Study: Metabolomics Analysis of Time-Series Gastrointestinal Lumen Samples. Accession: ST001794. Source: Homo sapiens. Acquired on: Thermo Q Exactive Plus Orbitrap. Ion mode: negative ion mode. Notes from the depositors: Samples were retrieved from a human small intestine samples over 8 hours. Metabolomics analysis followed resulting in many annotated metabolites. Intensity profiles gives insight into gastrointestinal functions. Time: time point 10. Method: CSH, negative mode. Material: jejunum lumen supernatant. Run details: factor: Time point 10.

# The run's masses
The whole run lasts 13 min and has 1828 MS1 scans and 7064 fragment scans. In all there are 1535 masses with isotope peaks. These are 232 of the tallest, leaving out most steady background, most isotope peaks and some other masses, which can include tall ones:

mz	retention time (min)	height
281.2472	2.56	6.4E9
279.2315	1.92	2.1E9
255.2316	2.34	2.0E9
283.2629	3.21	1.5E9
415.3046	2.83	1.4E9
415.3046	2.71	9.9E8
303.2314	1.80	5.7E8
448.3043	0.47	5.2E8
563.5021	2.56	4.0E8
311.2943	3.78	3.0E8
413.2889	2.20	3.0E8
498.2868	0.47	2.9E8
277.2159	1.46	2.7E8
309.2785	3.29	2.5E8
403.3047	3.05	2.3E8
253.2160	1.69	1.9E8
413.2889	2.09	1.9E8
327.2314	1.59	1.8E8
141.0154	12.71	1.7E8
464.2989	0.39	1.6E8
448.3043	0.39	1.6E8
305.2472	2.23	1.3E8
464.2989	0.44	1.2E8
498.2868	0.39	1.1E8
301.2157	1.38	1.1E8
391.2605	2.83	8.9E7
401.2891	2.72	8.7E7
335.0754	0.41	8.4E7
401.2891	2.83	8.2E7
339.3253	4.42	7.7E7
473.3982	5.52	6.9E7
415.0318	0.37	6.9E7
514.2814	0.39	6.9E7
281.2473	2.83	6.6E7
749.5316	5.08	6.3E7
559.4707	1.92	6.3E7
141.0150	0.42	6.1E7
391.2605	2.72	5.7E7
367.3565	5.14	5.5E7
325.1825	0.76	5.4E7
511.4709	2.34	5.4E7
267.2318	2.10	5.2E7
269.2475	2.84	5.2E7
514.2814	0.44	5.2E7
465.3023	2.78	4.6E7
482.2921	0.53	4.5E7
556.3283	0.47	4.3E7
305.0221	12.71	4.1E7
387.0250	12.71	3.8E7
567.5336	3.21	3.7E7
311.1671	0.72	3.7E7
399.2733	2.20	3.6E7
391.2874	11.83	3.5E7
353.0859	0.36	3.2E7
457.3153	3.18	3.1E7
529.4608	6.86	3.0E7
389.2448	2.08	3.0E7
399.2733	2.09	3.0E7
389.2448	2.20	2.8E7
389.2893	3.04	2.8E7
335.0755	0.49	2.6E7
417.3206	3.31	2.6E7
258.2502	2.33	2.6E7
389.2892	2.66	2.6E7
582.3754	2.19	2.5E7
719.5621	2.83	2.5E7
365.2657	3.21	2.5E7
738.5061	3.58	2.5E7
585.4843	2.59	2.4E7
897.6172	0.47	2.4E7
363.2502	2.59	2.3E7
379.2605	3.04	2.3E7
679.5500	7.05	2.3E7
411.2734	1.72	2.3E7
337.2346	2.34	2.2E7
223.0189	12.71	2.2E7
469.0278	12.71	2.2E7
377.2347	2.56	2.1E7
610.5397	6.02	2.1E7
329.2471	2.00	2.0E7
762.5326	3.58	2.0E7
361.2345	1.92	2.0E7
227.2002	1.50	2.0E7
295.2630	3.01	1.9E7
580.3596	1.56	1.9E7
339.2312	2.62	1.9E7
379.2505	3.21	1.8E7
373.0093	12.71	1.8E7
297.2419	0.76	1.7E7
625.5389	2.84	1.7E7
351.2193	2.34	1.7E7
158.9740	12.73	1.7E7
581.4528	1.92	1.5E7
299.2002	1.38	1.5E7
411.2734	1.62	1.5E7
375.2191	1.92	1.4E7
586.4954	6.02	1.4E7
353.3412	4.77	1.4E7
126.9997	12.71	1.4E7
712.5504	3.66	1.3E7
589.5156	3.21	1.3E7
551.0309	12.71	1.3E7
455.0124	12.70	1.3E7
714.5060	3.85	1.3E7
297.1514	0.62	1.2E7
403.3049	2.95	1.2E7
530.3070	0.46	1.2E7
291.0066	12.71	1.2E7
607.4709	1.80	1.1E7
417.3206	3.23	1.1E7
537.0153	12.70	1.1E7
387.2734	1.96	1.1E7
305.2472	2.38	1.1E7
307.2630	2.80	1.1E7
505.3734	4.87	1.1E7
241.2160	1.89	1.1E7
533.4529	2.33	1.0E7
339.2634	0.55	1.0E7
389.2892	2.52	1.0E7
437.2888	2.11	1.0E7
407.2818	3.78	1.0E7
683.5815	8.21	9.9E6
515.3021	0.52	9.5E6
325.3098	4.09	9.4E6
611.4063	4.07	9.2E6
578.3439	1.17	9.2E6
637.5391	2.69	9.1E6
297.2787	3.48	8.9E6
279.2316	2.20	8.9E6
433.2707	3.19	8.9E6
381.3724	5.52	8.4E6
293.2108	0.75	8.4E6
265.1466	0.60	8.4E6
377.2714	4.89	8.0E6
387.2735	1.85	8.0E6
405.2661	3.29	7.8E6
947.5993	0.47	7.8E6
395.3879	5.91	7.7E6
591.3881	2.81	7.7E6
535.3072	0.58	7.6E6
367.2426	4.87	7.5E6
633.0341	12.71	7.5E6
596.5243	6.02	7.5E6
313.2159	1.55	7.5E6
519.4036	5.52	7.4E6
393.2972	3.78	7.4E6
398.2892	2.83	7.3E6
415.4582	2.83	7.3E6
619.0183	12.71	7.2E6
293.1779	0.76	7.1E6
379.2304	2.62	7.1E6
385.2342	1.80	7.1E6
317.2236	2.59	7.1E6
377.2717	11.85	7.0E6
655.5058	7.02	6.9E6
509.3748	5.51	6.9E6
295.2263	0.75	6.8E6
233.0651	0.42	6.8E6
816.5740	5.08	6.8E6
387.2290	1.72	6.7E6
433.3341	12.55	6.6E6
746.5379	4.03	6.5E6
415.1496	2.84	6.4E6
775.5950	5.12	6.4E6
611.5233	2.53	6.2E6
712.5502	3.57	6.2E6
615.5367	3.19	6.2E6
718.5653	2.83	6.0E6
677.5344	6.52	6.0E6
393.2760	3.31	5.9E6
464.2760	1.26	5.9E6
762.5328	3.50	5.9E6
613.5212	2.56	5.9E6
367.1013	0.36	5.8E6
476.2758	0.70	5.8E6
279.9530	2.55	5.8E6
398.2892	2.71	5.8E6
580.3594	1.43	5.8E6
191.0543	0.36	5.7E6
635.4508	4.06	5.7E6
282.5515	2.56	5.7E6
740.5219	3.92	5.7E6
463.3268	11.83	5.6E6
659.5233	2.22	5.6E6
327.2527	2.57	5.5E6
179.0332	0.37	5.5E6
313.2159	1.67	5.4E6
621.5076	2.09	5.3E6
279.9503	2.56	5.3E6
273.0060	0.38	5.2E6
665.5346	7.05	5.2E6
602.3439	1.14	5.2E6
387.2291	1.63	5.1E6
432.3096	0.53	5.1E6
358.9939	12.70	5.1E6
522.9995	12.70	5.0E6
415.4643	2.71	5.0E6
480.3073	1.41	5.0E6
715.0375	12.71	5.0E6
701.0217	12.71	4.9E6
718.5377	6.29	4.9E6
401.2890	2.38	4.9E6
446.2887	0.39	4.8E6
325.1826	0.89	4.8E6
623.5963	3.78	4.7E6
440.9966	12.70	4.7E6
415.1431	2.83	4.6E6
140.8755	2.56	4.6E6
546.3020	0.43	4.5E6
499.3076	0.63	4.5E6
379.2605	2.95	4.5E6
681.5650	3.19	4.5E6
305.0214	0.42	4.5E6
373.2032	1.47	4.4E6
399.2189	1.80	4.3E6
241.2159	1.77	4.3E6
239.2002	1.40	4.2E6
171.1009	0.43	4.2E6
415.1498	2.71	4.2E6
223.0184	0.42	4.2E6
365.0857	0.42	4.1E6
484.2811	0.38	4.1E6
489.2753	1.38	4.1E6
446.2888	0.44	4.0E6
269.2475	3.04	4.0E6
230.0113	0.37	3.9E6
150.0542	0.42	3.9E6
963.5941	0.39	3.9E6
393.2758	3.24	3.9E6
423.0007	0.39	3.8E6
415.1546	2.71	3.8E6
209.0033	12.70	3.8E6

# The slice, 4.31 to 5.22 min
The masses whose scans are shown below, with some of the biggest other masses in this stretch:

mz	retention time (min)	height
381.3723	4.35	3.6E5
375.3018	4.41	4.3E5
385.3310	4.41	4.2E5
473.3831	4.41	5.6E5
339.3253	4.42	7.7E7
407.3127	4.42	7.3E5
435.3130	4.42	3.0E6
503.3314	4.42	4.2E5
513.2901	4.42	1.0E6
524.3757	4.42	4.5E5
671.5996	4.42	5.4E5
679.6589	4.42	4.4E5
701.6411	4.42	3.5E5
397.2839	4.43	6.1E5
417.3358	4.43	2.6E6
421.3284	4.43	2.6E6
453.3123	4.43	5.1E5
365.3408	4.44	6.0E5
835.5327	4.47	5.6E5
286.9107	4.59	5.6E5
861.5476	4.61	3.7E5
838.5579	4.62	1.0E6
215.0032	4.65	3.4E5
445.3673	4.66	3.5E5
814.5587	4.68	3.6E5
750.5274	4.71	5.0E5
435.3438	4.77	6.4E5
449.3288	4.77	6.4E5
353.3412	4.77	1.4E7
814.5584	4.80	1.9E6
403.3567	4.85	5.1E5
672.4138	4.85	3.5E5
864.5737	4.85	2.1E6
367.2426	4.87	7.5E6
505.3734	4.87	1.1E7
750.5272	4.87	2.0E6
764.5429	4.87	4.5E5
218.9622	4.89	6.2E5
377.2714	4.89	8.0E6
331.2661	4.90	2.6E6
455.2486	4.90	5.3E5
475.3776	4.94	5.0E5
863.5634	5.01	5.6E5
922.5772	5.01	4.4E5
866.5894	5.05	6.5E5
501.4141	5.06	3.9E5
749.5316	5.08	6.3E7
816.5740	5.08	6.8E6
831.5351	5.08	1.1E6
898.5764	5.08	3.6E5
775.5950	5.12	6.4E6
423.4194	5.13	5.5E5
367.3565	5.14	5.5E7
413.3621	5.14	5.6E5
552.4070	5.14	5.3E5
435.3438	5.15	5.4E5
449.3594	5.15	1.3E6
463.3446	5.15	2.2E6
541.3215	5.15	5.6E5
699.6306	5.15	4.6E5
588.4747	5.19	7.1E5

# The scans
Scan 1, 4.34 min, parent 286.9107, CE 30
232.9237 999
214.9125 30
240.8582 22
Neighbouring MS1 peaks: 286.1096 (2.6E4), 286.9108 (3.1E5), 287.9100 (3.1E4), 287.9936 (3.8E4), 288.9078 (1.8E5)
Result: Reads as inorganic or metal-containing ion. This scan alone may not settle the call. Confidence 0.78.

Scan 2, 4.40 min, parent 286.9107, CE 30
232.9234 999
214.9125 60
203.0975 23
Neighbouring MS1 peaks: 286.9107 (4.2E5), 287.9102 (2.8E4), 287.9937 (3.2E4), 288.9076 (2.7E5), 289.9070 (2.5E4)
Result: Reads as inorganic or metal-containing ion. This scan alone may not settle the call. Confidence 0.78.

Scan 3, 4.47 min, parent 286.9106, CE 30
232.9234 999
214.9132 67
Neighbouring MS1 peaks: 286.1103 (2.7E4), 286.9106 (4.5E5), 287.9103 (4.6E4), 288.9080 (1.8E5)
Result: Reads as inorganic or metal-containing ion. This scan alone may not settle the call. Confidence 0.78.

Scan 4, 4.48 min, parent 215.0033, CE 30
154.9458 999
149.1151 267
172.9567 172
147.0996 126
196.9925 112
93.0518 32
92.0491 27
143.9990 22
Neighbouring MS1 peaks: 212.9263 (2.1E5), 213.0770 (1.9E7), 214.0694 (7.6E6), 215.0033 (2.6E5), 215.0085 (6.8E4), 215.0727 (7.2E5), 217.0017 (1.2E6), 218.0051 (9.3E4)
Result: Formula candidates: C10H9Cl2O- 0.38. The spectrum may be mixed.

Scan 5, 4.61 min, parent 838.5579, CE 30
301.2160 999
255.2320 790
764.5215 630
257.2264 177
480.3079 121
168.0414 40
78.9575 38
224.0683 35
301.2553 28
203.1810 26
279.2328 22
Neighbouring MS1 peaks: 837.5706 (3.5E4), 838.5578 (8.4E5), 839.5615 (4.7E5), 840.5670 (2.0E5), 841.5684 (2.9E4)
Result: The fragments point to phosphatidylcholine: PC 16:0_20:5, C44H78NO8P, [M+CH3COO]-. Chain lengths come from the fragments; sn-positions and double-bond positions are open.
Annotated peaks:
- 764.5215: C43H75NO8P-
- 480.3079: C23H47NO7P-
- 301.2160: C20H29O2-
- 257.2264: C19H29-
- 255.2320: C16H31O2-
- 168.0414: C4H11NO4P-

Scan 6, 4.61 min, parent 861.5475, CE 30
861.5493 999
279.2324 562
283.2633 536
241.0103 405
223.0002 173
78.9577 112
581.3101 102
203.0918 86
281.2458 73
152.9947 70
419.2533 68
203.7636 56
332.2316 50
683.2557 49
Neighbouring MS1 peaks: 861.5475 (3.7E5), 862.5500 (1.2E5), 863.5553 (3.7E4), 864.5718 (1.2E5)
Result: PI 18:0_18:2, C45H83O13P, [M-H]-; phosphatidylinositol by its class-specific fragments.
Annotated peaks:
- 861.5493: C45H82O13P- (precursor)
- 419.2533: C21H40O6P-
- 283.2633: C18H35O2-
- 281.2458: C18H33O2-
- 279.2324: C18H31O2-
- 241.0103: C6H10O8P-
- 223.0002: C6H8O7P-
- 203.0918: C9H15O5-
- 152.9947: C3H6O5P-
- 78.9577: O3P-

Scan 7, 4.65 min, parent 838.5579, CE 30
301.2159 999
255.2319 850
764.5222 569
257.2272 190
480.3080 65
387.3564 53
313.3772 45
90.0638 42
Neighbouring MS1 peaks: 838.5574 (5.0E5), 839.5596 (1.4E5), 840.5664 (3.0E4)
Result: PC 16:0_20:5, C44H78NO8P, [M+CH3COO]-; phosphatidylcholine by its class-specific fragments.
Annotated peaks:
- 764.5222: C43H75NO8P-
- 480.3080: C23H47NO7P-
- 301.2159: C20H29O2-
- 257.2272: C19H29-
- 255.2319: C16H31O2-

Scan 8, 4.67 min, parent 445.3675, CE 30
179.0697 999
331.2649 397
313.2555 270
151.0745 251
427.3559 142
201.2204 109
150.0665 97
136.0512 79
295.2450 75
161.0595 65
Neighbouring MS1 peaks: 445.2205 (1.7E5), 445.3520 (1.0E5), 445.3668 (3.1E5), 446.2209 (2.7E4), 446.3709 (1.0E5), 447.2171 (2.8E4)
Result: Tentative composition C29H49O3-. This ion alone may not settle the call. Confidence 0.67.
Annotated peaks:
- 427.3559: C29H47O2-
- 201.2204: C13H29O-
- 179.0697: C10H11O3-
- 161.0595: C10H9O2-

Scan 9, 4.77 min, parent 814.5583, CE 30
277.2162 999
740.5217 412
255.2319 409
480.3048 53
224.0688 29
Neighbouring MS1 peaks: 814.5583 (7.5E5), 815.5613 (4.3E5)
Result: [M+CH3COO]- of PC 16:0_18:3, C42H78NO8P (rule-based lipid annotation). Double-bond positions are not determined.
Annotated peaks:
- 740.5217: C41H75NO8P-
- 480.3048: C23H47NO7P-
- 277.2162: C18H29O2-
- 255.2319: C16H31O2-

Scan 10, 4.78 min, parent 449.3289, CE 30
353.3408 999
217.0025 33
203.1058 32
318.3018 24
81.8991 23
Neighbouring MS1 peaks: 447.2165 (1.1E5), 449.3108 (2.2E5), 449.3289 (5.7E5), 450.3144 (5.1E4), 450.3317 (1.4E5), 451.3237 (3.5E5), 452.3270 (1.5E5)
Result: Formula candidates: C24H49O5S- 0.20.

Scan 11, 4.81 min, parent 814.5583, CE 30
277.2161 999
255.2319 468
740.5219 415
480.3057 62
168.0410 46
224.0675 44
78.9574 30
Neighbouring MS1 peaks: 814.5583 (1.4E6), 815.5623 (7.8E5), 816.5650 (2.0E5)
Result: Lipid: PC 16:0_18:3 (C42H78NO8P, [M+CH3COO]-). Chain lengths come from the fragments; sn-positions and double-bond positions are open.
Annotated peaks:
- 740.5219: C41H75NO8P-
- 480.3057: C23H47NO7P-
- 277.2161: C18H29O2-
- 255.2319: C16H31O2-
- 224.0675: C7H15NO5P-

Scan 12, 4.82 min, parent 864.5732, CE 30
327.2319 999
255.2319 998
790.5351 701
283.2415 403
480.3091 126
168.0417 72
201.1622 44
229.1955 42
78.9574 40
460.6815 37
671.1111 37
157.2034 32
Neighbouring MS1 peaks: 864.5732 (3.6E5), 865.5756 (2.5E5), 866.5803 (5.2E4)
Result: [M+CH3COO]- of PC 16:0_22:6, C46H80NO8P (rule-based lipid annotation).
Annotated peaks:
- 790.5351: C45H77NO8P-
- 327.2319: C22H31O2-
- 283.2415: C21H31-
- 255.2319: C16H31O2-
- 229.1955: C17H25-
- 168.0417: C4H11NO4P-

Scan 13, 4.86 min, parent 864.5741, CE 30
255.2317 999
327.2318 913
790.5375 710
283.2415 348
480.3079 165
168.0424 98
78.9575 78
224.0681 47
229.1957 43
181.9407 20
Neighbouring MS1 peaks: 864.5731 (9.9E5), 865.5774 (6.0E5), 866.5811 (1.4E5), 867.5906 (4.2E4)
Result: Lipid: PC 16:0_22:6 (C46H80NO8P, [M+CH3COO]-). Chain lengths come from the fragments; sn-positions and double-bond positions are open.
Annotated peaks:
- 790.5375: C45H77NO8P-
- 327.2318: C22H31O2-
- 283.2415: C21H31-
- 255.2317: C16H31O2-
- 229.1957: C17H25-
- 224.0681: C7H15NO5P-
- 168.0424: C4H11NO4P-

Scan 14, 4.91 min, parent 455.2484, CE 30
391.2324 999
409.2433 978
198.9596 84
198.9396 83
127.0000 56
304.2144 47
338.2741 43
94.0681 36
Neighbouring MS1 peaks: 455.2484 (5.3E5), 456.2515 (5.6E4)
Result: Neutral losses: CH2O2 to 409.2433, CH2O2 + H2O to 391.2324.

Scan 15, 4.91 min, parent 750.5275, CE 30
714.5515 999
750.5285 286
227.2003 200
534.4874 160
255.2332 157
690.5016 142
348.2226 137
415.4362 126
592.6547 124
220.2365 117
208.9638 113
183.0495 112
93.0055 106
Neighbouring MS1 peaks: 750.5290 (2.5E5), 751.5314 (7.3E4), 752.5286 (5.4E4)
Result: Fragments are those of a phosphatidylcholine. Mass fits PC 14:0_16:0, C38H76NO8P, as [M+HCOO]-. Branching and the place of the chain on the backbone are not determined.
Annotated peaks:
- 750.5285: C39H77NO10P- (precursor)
- 690.5016: C37H73NO8P-
- 534.4874: C34H64NO3-
- 227.2003: C14H27O2-
- 183.0495: C5H11O7-

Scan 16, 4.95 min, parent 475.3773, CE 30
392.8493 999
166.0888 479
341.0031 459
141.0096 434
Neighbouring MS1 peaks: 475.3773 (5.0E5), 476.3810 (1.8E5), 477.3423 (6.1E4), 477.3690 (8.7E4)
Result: Tentative composition C30H51O4-. Much of the strong signal is not assigned to this ion.

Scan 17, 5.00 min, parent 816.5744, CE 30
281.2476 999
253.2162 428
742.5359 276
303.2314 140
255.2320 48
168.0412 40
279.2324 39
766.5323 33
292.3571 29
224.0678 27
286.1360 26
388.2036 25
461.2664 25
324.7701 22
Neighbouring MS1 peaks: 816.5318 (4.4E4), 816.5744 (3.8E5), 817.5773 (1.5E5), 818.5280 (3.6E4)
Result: The fragments point to phosphatidylcholine: PC 16:1_18:1, C42H80NO8P, [M+CH3COO]-. Double-bond positions are not determined.
Annotated peaks:
- 742.5359: C41H77NO8P-
- 303.2314: C20H31O2-
- 281.2476: C18H33O2-
- 255.2320: C16H31O2-
- 253.2162: C16H29O2-
- 168.0412: C4H11NO4P-

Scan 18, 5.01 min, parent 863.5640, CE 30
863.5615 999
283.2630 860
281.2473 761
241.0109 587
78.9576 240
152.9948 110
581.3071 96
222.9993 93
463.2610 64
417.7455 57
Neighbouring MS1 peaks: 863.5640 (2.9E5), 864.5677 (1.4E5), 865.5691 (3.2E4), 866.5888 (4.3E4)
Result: Fragments are those of a phosphatidylinositol. Mass fits PI 18:0_18:1, C45H85O13P, as [M-H]-. Double-bond positions are not determined.
Annotated peaks:
- 863.5615: C45H84O13P- (precursor)
- 581.3071: C27H50O11P-
- 283.2630: C18H35O2-
- 281.2473: C18H33O2-
- 241.0109: C6H10O8P-
- 222.9993: C6H8O7P-
- 152.9948: C3H6O5P-

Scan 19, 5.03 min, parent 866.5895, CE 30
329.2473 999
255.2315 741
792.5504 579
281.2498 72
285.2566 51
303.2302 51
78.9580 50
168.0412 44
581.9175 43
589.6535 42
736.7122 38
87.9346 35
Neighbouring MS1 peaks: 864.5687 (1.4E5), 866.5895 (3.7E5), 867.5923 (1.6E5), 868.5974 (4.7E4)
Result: Fragments are those of a phosphatidylcholine. Mass fits PC 16:0_22:5, C46H82NO8P, as [M+CH3COO]-. Double-bond positions are not determined.
Annotated peaks:
- 792.5504: C45H79NO8P-
- 329.2473: C22H33O2-
- 303.2302: C20H31O2-
- 285.2566: C21H33-
- 255.2315: C16H31O2-
- 78.9580: O3P-

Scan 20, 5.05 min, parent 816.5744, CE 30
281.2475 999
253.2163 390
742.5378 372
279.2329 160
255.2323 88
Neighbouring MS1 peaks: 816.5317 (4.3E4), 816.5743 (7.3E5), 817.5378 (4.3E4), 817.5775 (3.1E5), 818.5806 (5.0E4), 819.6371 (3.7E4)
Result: [M+CH3COO]- of PC 16:1_18:1, C42H80NO8P (rule-based lipid annotation).
Annotated peaks:
- 742.5378: C41H77NO8P-
- 281.2475: C18H33O2-
- 255.2323: C16H31O2-
- 253.2163: C16H29O2-

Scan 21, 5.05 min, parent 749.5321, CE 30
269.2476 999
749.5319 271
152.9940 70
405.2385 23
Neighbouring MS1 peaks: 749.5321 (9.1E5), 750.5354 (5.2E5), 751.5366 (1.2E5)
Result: Level 3: PG 17:0_17:0 | C40H79O10P | [M-H]-. Branching and the place of the chain on the backbone are not determined.
Annotated peaks:
- 749.5319: C40H78O10P- (precursor)
- 269.2476: C17H33O2-

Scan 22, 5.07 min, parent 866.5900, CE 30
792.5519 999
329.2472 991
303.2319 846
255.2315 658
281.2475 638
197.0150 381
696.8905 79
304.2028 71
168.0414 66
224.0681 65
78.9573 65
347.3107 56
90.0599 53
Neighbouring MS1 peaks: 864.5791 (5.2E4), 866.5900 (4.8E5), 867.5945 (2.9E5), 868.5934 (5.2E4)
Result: Fragments are those of a phosphatidylcholine. Mass fits PC 38:5, C46H82NO8P, as [M+CH3COO]-.
Annotated peaks:
- 792.5519: C45H79NO8P-
- 329.2472: C22H33O2-
- 304.2028: C15H31NO3P-
- 303.2319: C20H31O2-
- 281.2475: C18H33O2-
- 255.2315: C16H31O2-
- 224.0681: C7H15NO5P-
- 168.0414: C4H11NO4P-

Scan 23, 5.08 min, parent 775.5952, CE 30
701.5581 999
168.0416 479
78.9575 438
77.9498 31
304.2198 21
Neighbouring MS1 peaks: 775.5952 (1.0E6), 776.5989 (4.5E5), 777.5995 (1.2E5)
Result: Likely formula C40H81N2O6P ([M+CH3COO]-, ion C42H84N2O8P-). Confidence 1.00. Likely class: Sphingolipids.
Annotated peaks:
- 701.5581: C39H78N2O6P-
- 168.0416: C4H11NO4P-

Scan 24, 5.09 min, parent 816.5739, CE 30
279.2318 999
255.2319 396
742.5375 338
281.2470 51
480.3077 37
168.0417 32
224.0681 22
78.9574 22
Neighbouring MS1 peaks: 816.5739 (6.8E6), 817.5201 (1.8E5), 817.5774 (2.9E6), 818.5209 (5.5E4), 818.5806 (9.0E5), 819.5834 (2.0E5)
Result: [M+CH3COO]- of PC 16:0_18:2, C42H80NO8P (rule-based lipid annotation). Chain lengths come from the fragments; sn-positions and double-bond positions are open.
Annotated peaks:
- 742.5375: C41H77NO8P-
- 281.2470: C18H33O2-
- 279.2318: C18H31O2-
- 255.2319: C16H31O2-

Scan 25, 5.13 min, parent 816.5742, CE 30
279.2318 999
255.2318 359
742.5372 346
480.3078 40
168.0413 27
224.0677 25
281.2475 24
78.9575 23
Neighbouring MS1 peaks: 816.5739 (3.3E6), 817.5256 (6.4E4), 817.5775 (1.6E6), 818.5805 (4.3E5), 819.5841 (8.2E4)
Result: Fragments are those of a phosphatidylcholine. Mass fits PC 16:0_18:2, C42H80NO8P, as [M+CH3COO]-.
Annotated peaks:
- 742.5372: C41H77NO8P-
- 480.3078: C23H47NO7P-
- 279.2318: C18H31O2-
- 255.2318: C16H31O2-

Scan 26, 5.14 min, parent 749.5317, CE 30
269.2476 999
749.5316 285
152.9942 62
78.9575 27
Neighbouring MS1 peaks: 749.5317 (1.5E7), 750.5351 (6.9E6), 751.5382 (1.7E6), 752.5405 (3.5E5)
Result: Level 3: PG 17:0_17:0 | C40H79O10P | [M-H]-. The spectrum gives chain length, not branching or attachment site.
Annotated peaks:
- 749.5316: C40H78O10P- (precursor)
- 269.2476: C17H33O2-
- 152.9942: C3H6O5P-

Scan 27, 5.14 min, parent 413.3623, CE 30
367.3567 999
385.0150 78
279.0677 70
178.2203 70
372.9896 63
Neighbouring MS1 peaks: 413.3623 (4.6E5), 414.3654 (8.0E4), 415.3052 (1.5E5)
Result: The ion is C25H49O4-. Confidence 1.00. Likely class: Fatty Acyls.
Annotated peaks:
- 367.3567: C24H47O2-

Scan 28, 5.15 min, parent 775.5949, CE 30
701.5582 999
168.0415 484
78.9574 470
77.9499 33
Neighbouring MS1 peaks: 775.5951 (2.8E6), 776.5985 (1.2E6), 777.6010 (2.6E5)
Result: Likely formula C40H81N2O6P ([M+CH3COO]-, ion C42H84N2O8P-). Confidence 1.00. Likely class: Sphingolipids.
Annotated peaks:
- 701.5582: C39H78N2O6P-
- 168.0415: C4H11NO4P-

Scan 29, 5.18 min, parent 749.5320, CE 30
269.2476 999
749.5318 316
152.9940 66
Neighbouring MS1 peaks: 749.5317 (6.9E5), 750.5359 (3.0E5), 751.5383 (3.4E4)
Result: [M-H]- of PG 17:0_17:0, C40H79O10P (rule-based lipid annotation). The spectrum gives chain length, not branching or attachment site.
Annotated peaks:
- 749.5318: C40H78O10P- (precursor)
- 269.2476: C17H33O2-
- 152.9940: C3H6O5P-

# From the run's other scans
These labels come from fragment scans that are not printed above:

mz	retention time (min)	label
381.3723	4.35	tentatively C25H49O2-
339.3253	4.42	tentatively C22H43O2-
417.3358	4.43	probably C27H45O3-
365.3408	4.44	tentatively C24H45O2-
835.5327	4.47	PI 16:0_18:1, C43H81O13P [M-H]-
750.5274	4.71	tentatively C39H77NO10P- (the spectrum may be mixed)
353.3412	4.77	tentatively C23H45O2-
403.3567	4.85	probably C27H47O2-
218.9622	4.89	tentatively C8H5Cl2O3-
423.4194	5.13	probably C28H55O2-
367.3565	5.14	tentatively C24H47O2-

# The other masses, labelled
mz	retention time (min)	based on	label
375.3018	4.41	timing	probably [M+Cl]- of the molecule that gives 339.3253 (tentatively C22H44O2)
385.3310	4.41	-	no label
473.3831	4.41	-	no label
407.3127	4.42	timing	probably [M-H+HCOONa]- of the molecule that gives 339.3253 (tentatively C22H44O2)
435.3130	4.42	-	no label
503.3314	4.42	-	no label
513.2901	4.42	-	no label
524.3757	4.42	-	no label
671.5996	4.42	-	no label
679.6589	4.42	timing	probably [2M-H]- of the molecule that gives 339.3253 (tentatively C22H44O2)
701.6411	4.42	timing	probably [2M+Na-2H]- of the molecule that gives 339.3253 (tentatively C22H44O2)
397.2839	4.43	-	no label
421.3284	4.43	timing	probably [M-H+CH3COONa]- of the molecule that gives 339.3253 (tentatively C22H44O2)
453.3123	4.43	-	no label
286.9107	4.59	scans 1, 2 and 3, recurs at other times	probably an inorganic or metal-containing ion (perhaps background, or a peak's tail)
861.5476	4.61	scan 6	PI 18:0_18:2, C45H83O13P [M-H]-
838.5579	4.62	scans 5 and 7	PC 16:0_20:5, C44H78NO8P [M+CH3COO]-
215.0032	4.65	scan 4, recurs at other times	no label (perhaps background, or a peak's tail)
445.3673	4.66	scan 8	tentatively C29H49O3-
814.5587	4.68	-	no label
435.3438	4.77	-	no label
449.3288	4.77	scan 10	no label
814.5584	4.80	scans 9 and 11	PC 16:0_18:3, C42H78NO8P [M+CH3COO]-
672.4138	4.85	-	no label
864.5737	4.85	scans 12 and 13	PC 16:0_22:6, C46H80NO8P [M+CH3COO]-
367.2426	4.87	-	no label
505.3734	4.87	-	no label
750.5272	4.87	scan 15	PC 14:0_16:0, C38H76NO8P [M+HCOO]-
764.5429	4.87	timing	probably [M+CH3COO]- of the molecule that gives 750.5272 (PC 14:0_16:0)
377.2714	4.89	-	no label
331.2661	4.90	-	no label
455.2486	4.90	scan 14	no label
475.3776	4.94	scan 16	tentatively C30H51O4- (the spectrum may be mixed)
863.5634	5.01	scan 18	PI 18:0_18:1, C45H85O13P [M-H]-
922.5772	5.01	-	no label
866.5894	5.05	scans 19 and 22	PC 16:0_22:5, C46H82NO8P [M+CH3COO]-
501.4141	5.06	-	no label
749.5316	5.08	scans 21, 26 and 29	PG 17:0_17:0 or its isomer BMP, C40H79O10P [M-H]-
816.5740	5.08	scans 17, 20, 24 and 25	PC 16:1_18:1, C42H80NO8P [M+CH3COO]-
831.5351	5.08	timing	probably [M-H+CH3COONa]- of the molecule that gives 749.5316 (PG 17:0_17:0 or its isomer BMP)
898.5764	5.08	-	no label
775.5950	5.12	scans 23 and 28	probably C40H81N2O6P [M+CH3COO]-
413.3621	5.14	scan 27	C25H49O4-, which with 435.3438 and 449.3594 fits [M+HCOO]- of C24H48O2
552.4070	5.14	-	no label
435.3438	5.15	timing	probably [M-H+HCOONa]- of the molecule that gives 413.3621 (C24H48O2)
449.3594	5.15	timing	probably [M-H+CH3COONa]- of the molecule that gives 413.3621 (C24H48O2)
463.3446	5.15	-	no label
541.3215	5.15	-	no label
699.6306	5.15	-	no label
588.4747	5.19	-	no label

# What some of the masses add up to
- At 4.42 min, 6 masses probably come from one molecule, C22H44O2: 339.3253 [M-H]-, 375.3018 [M+Cl]-, 407.3127 [M-H+HCOONa]-, 421.3284 [M-H+CH3COONa]-, 679.6589 [2M-H]- and 701.6411 [2M+Na-2H]-.
- At 4.87 min, 2 masses probably come from one molecule, PC 14:0_16:0 (C38H76NO8P): 750.5272 [M+HCOO]- and 764.5429 [M+CH3COO]-.
- At 5.08 min, 2 masses probably come from one molecule, PG 17:0_17:0 or its isomer BMP (C40H79O10P): 749.5316 [M-H]- and 831.5351 [M-H+CH3COONa]-.
- At 5.14 min, 3 masses probably come from one molecule, C24H48O2: 413.3621 [M+HCOO]-, 435.3438 [M-H+HCOONa]- and 449.3594 [M-H+CH3COONa]-.